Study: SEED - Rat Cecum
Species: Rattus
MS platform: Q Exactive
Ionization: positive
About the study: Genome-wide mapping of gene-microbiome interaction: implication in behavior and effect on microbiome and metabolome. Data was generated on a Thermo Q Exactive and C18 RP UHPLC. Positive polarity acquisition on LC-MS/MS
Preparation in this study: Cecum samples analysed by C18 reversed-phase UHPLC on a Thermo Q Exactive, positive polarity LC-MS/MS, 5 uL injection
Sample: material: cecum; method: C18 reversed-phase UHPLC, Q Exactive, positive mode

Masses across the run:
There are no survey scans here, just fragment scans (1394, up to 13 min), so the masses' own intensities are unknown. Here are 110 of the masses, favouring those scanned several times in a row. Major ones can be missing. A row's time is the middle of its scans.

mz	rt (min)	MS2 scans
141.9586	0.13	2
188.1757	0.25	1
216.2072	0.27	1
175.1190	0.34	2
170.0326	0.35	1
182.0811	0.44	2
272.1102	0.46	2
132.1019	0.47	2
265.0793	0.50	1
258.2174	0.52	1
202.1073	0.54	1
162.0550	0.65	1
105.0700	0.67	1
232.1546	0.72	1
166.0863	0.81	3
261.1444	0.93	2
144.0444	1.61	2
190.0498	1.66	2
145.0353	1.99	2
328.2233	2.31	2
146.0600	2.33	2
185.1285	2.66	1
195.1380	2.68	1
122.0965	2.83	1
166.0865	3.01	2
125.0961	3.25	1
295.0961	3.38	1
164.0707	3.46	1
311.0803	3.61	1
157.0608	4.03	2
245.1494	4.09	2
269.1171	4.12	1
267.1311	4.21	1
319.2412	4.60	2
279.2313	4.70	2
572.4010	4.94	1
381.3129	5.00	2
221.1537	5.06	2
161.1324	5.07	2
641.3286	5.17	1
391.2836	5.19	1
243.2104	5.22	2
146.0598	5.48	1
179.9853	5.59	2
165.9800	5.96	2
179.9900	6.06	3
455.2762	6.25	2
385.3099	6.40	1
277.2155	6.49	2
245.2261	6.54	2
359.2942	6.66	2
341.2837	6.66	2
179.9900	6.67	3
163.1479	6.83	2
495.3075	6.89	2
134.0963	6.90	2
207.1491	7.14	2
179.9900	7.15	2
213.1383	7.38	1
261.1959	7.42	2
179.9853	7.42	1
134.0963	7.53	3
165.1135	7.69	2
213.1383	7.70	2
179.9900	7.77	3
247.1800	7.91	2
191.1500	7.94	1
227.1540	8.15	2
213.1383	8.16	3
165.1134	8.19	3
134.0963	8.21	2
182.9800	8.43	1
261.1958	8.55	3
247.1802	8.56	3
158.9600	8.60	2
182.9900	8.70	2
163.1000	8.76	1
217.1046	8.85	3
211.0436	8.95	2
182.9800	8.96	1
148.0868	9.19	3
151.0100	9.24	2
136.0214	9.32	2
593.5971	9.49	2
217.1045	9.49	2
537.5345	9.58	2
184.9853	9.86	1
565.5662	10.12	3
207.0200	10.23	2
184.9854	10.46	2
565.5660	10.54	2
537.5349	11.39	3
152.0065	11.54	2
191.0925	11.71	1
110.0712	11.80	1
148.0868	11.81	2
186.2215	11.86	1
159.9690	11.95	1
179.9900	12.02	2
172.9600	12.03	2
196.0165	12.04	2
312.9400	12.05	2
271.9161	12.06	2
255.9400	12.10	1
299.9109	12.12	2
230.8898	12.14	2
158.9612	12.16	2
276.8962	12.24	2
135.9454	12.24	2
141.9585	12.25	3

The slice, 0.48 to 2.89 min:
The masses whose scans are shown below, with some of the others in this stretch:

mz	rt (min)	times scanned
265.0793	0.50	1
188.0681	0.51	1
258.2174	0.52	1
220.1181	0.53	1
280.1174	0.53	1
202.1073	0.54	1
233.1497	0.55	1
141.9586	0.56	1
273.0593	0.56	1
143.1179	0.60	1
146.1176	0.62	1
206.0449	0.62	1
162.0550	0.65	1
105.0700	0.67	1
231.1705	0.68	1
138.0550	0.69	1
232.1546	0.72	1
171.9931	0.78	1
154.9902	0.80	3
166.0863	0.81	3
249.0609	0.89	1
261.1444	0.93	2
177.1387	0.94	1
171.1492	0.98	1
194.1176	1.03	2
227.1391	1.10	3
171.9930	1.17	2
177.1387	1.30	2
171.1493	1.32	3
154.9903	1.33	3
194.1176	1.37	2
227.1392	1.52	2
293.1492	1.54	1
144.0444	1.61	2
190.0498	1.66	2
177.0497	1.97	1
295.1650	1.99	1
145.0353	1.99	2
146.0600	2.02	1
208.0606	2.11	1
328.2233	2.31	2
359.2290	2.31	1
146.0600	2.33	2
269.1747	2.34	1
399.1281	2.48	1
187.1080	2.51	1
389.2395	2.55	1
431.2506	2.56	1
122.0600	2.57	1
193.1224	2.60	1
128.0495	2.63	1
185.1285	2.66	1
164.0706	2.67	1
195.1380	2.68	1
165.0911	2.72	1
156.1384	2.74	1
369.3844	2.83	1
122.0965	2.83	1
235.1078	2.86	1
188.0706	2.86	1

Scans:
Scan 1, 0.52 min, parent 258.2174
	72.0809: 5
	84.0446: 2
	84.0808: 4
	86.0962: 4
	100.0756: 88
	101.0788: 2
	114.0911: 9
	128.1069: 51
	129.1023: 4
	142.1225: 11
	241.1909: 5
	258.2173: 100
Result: C13H28N3O2+; most likely C13H27N3O2 as [M+H]+. No structure assigned.
Assigned peaks: 72.0809 C4H10N+ (C9H18N2O2 lost); 84.0808 C5H10N+ (C8H18N2O2 lost); 86.0962 C5H12N+ (C8H16N2O2 lost); 100.0756 C5H10NO+ (C8H18N2O lost); 114.0911 C6H12NO+ (C7H16N2O lost); 128.1069 C7H14NO+ (C6H14N2O lost); 129.1023 C6H13N2O+ (C7H15NO lost); 142.1225 C8H16NO+ (C5H12N2O lost); 241.1909 C13H25N2O2+ (NH3 lost); 258.2173 C13H28N3O2+ (precursor)
Candidates for C13H27N3O2 [M+H]+, with the chance of each: CCCC(=O)NCCCCNCCCNC(C)=O (in silico), p=0.12; CCCC(=O)NCCCNCCCCNC(C)=O (in silico), p=0.07; not listed, p=0.81

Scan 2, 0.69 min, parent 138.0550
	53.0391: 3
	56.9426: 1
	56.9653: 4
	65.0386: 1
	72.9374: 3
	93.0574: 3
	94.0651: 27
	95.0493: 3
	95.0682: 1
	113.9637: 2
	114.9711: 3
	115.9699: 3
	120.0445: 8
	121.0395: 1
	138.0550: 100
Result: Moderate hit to 4-aminobenzoic acid, Nc1ccc(C(=O)O)cc1; C7H7NO2 as [M+H]+. The formula is firmer than the structure. Compound class: Benzenoids / Benzene and substituted derivatives.
Assigned peaks: 53.0391 C4H5+ (C3H3NO2 lost); 65.0386 C5H5+ (C2H3NO2 lost); 93.0574 C6H7N+•; 94.0651 C6H8N+ (CO2 lost); 95.0493 C6H7O+ (HNCO lost); 120.0445 C7H6NO+ (H2O lost); 138.0550 C7H8NO2+ (precursor)

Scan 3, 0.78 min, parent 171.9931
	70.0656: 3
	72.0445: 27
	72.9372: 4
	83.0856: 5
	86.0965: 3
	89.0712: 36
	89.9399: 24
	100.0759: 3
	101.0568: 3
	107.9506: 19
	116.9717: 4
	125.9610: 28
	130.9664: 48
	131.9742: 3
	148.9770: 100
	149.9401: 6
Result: Reads as inorganic or metal-containing ion.

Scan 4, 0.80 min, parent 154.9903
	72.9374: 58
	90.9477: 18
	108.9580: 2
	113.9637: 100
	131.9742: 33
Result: Reads as inorganic or metal-containing ion.

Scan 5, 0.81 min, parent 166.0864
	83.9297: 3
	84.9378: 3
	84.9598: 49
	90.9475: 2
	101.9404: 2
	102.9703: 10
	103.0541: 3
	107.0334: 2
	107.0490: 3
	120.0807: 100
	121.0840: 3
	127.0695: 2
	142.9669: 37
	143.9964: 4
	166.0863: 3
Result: Likely Phenylalanine, NC(Cc1ccccc1)C(=O)O (C9H11NO2, [M+H]+). Class: Carboxylic acids and derivatives.
Assigned peaks: 120.0807 C8H10N+ phenylalanine immonium; 166.0863 C9H12NO2+ (precursor)
Candidates for C9H11NO2 [M+H]+, with the chance of each: Phenylalanine, NC(Cc1ccccc1)C(=O)O, p=0.86; not listed, p=0.14

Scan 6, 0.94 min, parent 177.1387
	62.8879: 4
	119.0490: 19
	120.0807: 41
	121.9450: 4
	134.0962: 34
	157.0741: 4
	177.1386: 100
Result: C11H17N2+; most likely C11H16N2 as [M+H]+. No structure assigned.
Assigned peaks: 120.0807 C8H10N+ (C3H7N lost); 134.0962 C9H12N+ (C2H5N lost); 177.1386 C11H17N2+ (precursor)
Candidates for C11H16N2 [M+H]+, with the chance of each: 1-(3-Methylphenyl)piperazine, Cc1cccc(N2CCNCC2)c1, p=0.07; 1-(4-methylphenyl)piperazine, Cc1ccc(N2CCNCC2)cc1, p=0.04; not listed, p=0.89

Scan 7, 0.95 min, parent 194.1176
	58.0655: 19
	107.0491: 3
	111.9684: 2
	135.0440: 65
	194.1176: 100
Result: Tentatively (4-carboxyphenyl)methyl-trimethylazanium, C[N+](C)(C)Cc1ccc(C(=O)O)cc1 (C11H16NO2, [M]+).
Assigned peaks: 58.0655 C3H8N+ (C8H8O2 lost); 107.0491 C7H7O+ (C4H9NO lost); 135.0440 C8H7O2+ (C3H9N lost); 194.1176 C11H16NO2+ (precursor)
Candidates for C11H16NO2 [M]+, with the chance of each: (4-carboxyphenyl)methyl-trimethylazanium, C[N+](C)(C)Cc1ccc(C(=O)O)cc1, p=0.58; (3-carboxyphenyl)methyl-trimethylazanium, C[N+](C)(C)Cc1cccc(C(=O)O)c1, p=0.06; not listed, p=0.36

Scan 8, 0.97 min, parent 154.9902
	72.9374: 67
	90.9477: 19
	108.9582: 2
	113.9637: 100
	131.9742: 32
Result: Reads as inorganic or metal-containing ion.

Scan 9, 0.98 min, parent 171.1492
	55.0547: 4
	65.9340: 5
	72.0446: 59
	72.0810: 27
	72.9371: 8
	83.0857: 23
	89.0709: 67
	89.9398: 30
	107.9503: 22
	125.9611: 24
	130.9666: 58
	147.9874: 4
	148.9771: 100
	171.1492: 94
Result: Best ion formula, uncertain: C9H19N2O+.

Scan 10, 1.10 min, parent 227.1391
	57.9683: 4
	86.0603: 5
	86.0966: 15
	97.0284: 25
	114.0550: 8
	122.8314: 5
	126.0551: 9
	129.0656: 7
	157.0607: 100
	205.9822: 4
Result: Tentatively pentobarbital, CCCC(C)C1(CC)C(=O)NC(=O)NC1=O (C11H18N2O3, [M+H]+).
Assigned peaks: 86.0603 C4H8NO+ (C7H11NO2 lost); 86.0966 C5H12N+ (C6H7NO3 lost); 97.0284 C5H5O2+ (C6H14N2O lost); 114.0550 C5H8NO2+ (C6H11NO lost); 126.0551 C6H8NO2+ (C5H11NO lost); 129.0656 C5H9N2O2+ (C6H10O lost); 157.0607 C6H9N2O3+ (C5H10 lost)
Candidates for C11H18N2O3 [M+H]+, with the chance of each: pentobarbital, CCCC(C)C1(CC)C(=O)NC(=O)NC1=O, p=0.61; Amobarbital, CCC1(CCC(C)C)C(=O)N=C(O)NC1=O, p=0.14; 5-ethyl-5-pentan-3-yl-1,3-diazinane-2,4,6-trione, CCC(CC)C1(CC)C(=O)NC(=O)NC1=O, p=0.08; not listed, p=0.17

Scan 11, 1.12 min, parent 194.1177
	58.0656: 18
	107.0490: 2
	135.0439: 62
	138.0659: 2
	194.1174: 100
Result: Tentatively (4-carboxyphenyl)methyl-trimethylazanium, C[N+](C)(C)Cc1ccc(C(=O)O)cc1 (C11H16NO2, [M]+).
Assigned peaks: 58.0656 C3H8N+ (C8H8O2 lost); 135.0439 C8H7O2+ (C3H9N lost); 194.1174 C11H16NO2+ (precursor)
Candidates for C11H16NO2 [M]+, with the chance of each: (4-carboxyphenyl)methyl-trimethylazanium, C[N+](C)(C)Cc1ccc(C(=O)O)cc1, p=0.58; (3-carboxyphenyl)methyl-trimethylazanium, C[N+](C)(C)Cc1cccc(C(=O)O)c1, p=0.06; not listed, p=0.36

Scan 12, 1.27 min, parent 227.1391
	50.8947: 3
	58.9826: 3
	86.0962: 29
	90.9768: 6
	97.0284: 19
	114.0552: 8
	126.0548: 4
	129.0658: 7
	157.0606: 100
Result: Tentatively pentobarbital, CCCC(C)C1(CC)C(=O)NC(=O)NC1=O (C11H18N2O3, [M+H]+).
Assigned peaks: 86.0962 C5H12N+ (C6H7NO3 lost); 97.0284 C5H5O2+ (C6H14N2O lost); 114.0552 C5H8NO2+ (C6H11NO lost); 126.0548 C6H8NO2+ (C5H11NO lost); 129.0658 C5H9N2O2+ (C6H10O lost); 157.0606 C6H9N2O3+ (C5H10 lost)
Candidates for C11H18N2O3 [M+H]+, with the chance of each: pentobarbital, CCCC(C)C1(CC)C(=O)NC(=O)NC1=O, p=0.60; Amobarbital, CCC1(CCC(C)C)C(=O)N=C(O)NC1=O, p=0.14; 5-ethyl-5-pentan-3-yl-1,3-diazinane-2,4,6-trione, CCC(CC)C1(CC)C(=O)NC(=O)NC1=O, p=0.08; not listed, p=0.18

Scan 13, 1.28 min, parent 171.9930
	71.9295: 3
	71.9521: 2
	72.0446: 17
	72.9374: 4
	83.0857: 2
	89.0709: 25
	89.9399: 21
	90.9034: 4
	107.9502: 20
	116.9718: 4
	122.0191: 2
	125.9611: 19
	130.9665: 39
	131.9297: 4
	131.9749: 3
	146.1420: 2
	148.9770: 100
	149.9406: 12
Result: Reads as inorganic or metal-containing ion.

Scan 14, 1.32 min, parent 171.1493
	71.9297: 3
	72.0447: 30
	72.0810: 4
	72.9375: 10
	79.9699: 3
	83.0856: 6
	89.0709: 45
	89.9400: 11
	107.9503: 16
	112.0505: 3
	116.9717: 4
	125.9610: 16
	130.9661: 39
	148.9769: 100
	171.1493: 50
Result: Best ion formula, uncertain: C9H19N2O+. Much of the strong signal is not assigned to this ion.

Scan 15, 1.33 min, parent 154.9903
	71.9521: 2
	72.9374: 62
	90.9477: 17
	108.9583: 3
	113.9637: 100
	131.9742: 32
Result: Reads as inorganic or metal-containing ion.

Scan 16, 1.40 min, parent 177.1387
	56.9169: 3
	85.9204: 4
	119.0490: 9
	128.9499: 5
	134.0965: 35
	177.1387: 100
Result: C11H17N2+; most likely C11H16N2 as [M+H]+. No structure assigned.
Assigned peaks: 134.0965 C9H12N+ (C2H5N lost); 177.1387 C11H17N2+ (precursor)
Candidates for C11H16N2 [M+H]+, with the chance of each: 1-(3-Methylphenyl)piperazine, Cc1cccc(N2CCNCC2)c1, p=0.06; Ortho-Methylphenylpiperazine, Cc1ccccc1N1CCNCC1, p=0.05; 1-(4-methylphenyl)piperazine, Cc1ccc(N2CCNCC2)cc1, p=0.04; not listed, p=0.85

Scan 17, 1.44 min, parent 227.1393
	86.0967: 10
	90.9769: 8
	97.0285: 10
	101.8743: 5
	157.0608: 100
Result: Likely pentobarbital, CCCC(C)C1(CC)C(=O)NC(=O)NC1=O (C11H18N2O3, [M+H]+).
Assigned peaks: 86.0967 C5H12N+ (C6H7NO3 lost); 97.0285 C5H5O2+ (C6H14N2O lost); 157.0608 C6H9N2O3+ (C5H10 lost)
Candidates for C11H18N2O3 [M+H]+, with the chance of each: pentobarbital, CCCC(C)C1(CC)C(=O)NC(=O)NC1=O, p=0.76; 5-ethyl-5-pentan-3-yl-1,3-diazinane-2,4,6-trione, CCC(CC)C1(CC)C(=O)NC(=O)NC1=O, p=0.05; not listed, p=0.19

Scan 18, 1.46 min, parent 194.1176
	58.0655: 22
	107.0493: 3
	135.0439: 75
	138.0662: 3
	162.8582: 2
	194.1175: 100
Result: Tentatively (4-carboxyphenyl)methyl-trimethylazanium, C[N+](C)(C)Cc1ccc(C(=O)O)cc1 (C11H16NO2, [M]+).
Assigned peaks: 58.0655 C3H8N+ (C8H8O2 lost); 107.0493 C7H7O+ (C4H9NO lost); 135.0439 C8H7O2+ (C3H9N lost); 194.1175 C11H16NO2+ (precursor)
Candidates for C11H16NO2 [M]+, with the chance of each: (4-carboxyphenyl)methyl-trimethylazanium, C[N+](C)(C)Cc1ccc(C(=O)O)cc1, p=0.58; (3-carboxyphenyl)methyl-trimethylazanium, C[N+](C)(C)Cc1cccc(C(=O)O)c1, p=0.06; not listed, p=0.36

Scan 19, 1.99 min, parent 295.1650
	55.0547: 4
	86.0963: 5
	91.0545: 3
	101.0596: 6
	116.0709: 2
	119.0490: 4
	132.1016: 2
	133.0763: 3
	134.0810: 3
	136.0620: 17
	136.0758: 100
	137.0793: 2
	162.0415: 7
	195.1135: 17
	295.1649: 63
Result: Formula C15H22N2O4, ion [M+H]+. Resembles H-Tyr-Ile-OH (CCC(C)C(NC(=O)C(N)Cc1ccc(O)cc1)C(=O)O) but not peak for peak; possibly an isomer. The isomer H-Tyr-Leu-OH (CC(C)CC(NC(=O)C(N)Cc1ccc(O)cc1)C(=O)O) fits about as well. Class: Organic acids and derivatives > Carboxylic acids and derivatives.
Assigned peaks: 86.0963 C5H12N+; 91.0545 C7H7+; 101.0596 C5H9O2+ (C10H14N2O2 lost); 116.0709 C5H10NO2+ (C10H13NO2 lost); 119.0490 C8H7O+ (C7H16N2O3 lost); 133.0763 C8H9N2+ (C7H14O4 lost); 136.0758 C8H10NO+ (C7H13NO3 lost); 195.1135 C10H15N2O2+ (C5H8O2 lost); 295.1649 C15H23N2O4+ (precursor)

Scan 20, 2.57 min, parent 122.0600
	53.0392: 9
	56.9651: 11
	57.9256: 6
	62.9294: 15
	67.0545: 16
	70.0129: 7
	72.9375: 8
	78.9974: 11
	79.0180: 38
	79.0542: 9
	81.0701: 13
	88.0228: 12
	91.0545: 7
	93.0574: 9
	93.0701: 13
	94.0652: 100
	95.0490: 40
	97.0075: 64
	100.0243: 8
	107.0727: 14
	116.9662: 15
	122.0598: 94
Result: Composition C7H8NO+; not identified further.
Assigned peaks: 53.0392 C4H5+ (C3H3NO lost); 67.0545 C5H7+ (C2HNO lost); 79.0180 C5H3O+ (C2H5N lost); 79.0542 C6H7+ (HNCO lost); 94.0652 C6H8N+ (CO lost); 95.0490 C6H7O+ (HCN lost); 122.0598 C7H8NO+ (precursor)

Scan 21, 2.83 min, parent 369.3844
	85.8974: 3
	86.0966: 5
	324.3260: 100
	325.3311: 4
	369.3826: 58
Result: [M+H]+ of C23H48N2O; probably Stearamidopropyl dimethylamine, CCCCCCCCCCCCCCCCCC(=O)NCCCN(C)C or a near isomer. Class: Fatty Acyls.
Assigned peaks: 86.0966 C5H12N+; 324.3260 C21H42NO+ (C2H7N lost); 369.3826 C23H49N2O+ (precursor)

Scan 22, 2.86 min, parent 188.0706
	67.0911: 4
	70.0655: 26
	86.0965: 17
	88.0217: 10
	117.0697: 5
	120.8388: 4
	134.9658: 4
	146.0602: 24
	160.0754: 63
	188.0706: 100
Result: Composition C11H10NO2+; not identified further.
Assigned peaks: 117.0697 C9H9+ (C2HNO2 lost); 146.0602 C9H8NO+ (C2H2O lost); 160.0754 C10H10NO+ (CO lost); 188.0706 C11H10NO2+ (precursor)

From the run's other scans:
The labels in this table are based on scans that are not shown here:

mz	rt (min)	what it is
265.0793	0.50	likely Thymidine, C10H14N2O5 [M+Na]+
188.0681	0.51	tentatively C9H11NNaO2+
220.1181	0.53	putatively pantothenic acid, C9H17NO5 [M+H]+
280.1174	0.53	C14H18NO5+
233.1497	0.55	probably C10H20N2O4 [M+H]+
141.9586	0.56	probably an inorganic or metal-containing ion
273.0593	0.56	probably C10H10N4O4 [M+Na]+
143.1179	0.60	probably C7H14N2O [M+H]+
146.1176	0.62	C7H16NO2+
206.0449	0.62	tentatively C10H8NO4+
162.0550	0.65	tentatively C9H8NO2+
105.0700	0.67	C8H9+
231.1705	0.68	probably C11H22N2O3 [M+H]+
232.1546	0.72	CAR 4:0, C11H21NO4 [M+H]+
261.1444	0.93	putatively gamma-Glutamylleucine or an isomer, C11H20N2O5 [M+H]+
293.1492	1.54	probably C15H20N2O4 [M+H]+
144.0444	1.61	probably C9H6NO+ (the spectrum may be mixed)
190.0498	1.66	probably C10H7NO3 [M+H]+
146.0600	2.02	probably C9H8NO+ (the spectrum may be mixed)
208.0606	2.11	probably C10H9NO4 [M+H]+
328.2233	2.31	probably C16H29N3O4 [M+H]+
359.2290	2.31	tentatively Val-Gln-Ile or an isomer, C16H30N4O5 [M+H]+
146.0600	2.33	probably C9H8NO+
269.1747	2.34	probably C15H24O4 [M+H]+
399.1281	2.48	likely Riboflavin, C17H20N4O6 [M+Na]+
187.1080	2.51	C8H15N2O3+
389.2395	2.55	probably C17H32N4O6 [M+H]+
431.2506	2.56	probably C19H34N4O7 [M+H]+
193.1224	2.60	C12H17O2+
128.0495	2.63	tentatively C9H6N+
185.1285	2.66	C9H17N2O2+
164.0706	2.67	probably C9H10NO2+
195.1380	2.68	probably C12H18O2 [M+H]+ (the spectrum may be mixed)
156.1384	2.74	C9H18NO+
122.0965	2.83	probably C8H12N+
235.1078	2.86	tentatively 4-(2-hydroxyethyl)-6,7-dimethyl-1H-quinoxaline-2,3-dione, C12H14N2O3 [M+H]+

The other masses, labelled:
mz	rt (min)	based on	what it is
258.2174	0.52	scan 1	probably C13H27N3O2 [M+H]+
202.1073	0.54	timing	probably [M+H-H2O]+ of the molecule that gives 220.1181 (putatively pantothenic acid)
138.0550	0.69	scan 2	tentatively 4-aminobenzoic acid or an isomer, C7H7NO2 [M+H]+
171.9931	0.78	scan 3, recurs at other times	probably an inorganic or metal-containing ion (perhaps background, or a peak's tail)
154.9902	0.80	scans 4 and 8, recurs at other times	probably an inorganic or metal-containing ion (perhaps background, or a peak's tail)
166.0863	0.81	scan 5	likely Phenylalanine, C9H11NO2 [M+H]+
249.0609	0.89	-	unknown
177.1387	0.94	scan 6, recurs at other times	probably C11H16N2 [M+H]+ (perhaps background, or a peak's tail)
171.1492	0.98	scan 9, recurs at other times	tentatively C9H19N2O+ (perhaps background, or a peak's tail)
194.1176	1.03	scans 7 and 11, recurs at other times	tentatively (4-carboxyphenyl)methyl-trimethylazanium, C11H16NO2 [M]+, usually a lab contaminant (perhaps background, or a peak's tail)
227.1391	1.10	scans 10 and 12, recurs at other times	tentatively pentobarbital, C11H18N2O3 [M+H]+ (perhaps background, or a peak's tail)
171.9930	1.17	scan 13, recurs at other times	probably an inorganic or metal-containing ion (perhaps background, or a peak's tail)
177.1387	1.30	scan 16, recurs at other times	probably C11H16N2 [M+H]+ (perhaps background, or a peak's tail)
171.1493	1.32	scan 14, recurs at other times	tentatively C9H19N2O+ (the spectrum may be mixed) (perhaps background, or a peak's tail)
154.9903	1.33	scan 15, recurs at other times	probably an inorganic or metal-containing ion (perhaps background, or a peak's tail)
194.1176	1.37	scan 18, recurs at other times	tentatively (4-carboxyphenyl)methyl-trimethylazanium, C11H16NO2 [M]+, usually a lab contaminant (perhaps background, or a peak's tail)
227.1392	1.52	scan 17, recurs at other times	likely pentobarbital, C11H18N2O3 [M+H]+ (perhaps background, or a peak's tail)
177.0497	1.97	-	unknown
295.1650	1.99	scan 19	tentatively H-Tyr-Ile-OH or an isomer, C15H22N2O4 [M+H]+
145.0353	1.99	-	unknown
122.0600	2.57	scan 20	C7H8NO+
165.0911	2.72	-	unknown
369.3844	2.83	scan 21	likely Stearamidopropyl dimethylamine or an isomer, C23H48N2O [M+H]+, usually a lab contaminant
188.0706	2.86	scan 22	C11H10NO2+

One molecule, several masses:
- At 0.53 min, 2 masses probably come from one molecule, putatively pantothenic acid (C9H17NO5): 220.1181 [M+H]+ and 202.1073 [M+H-H2O]+.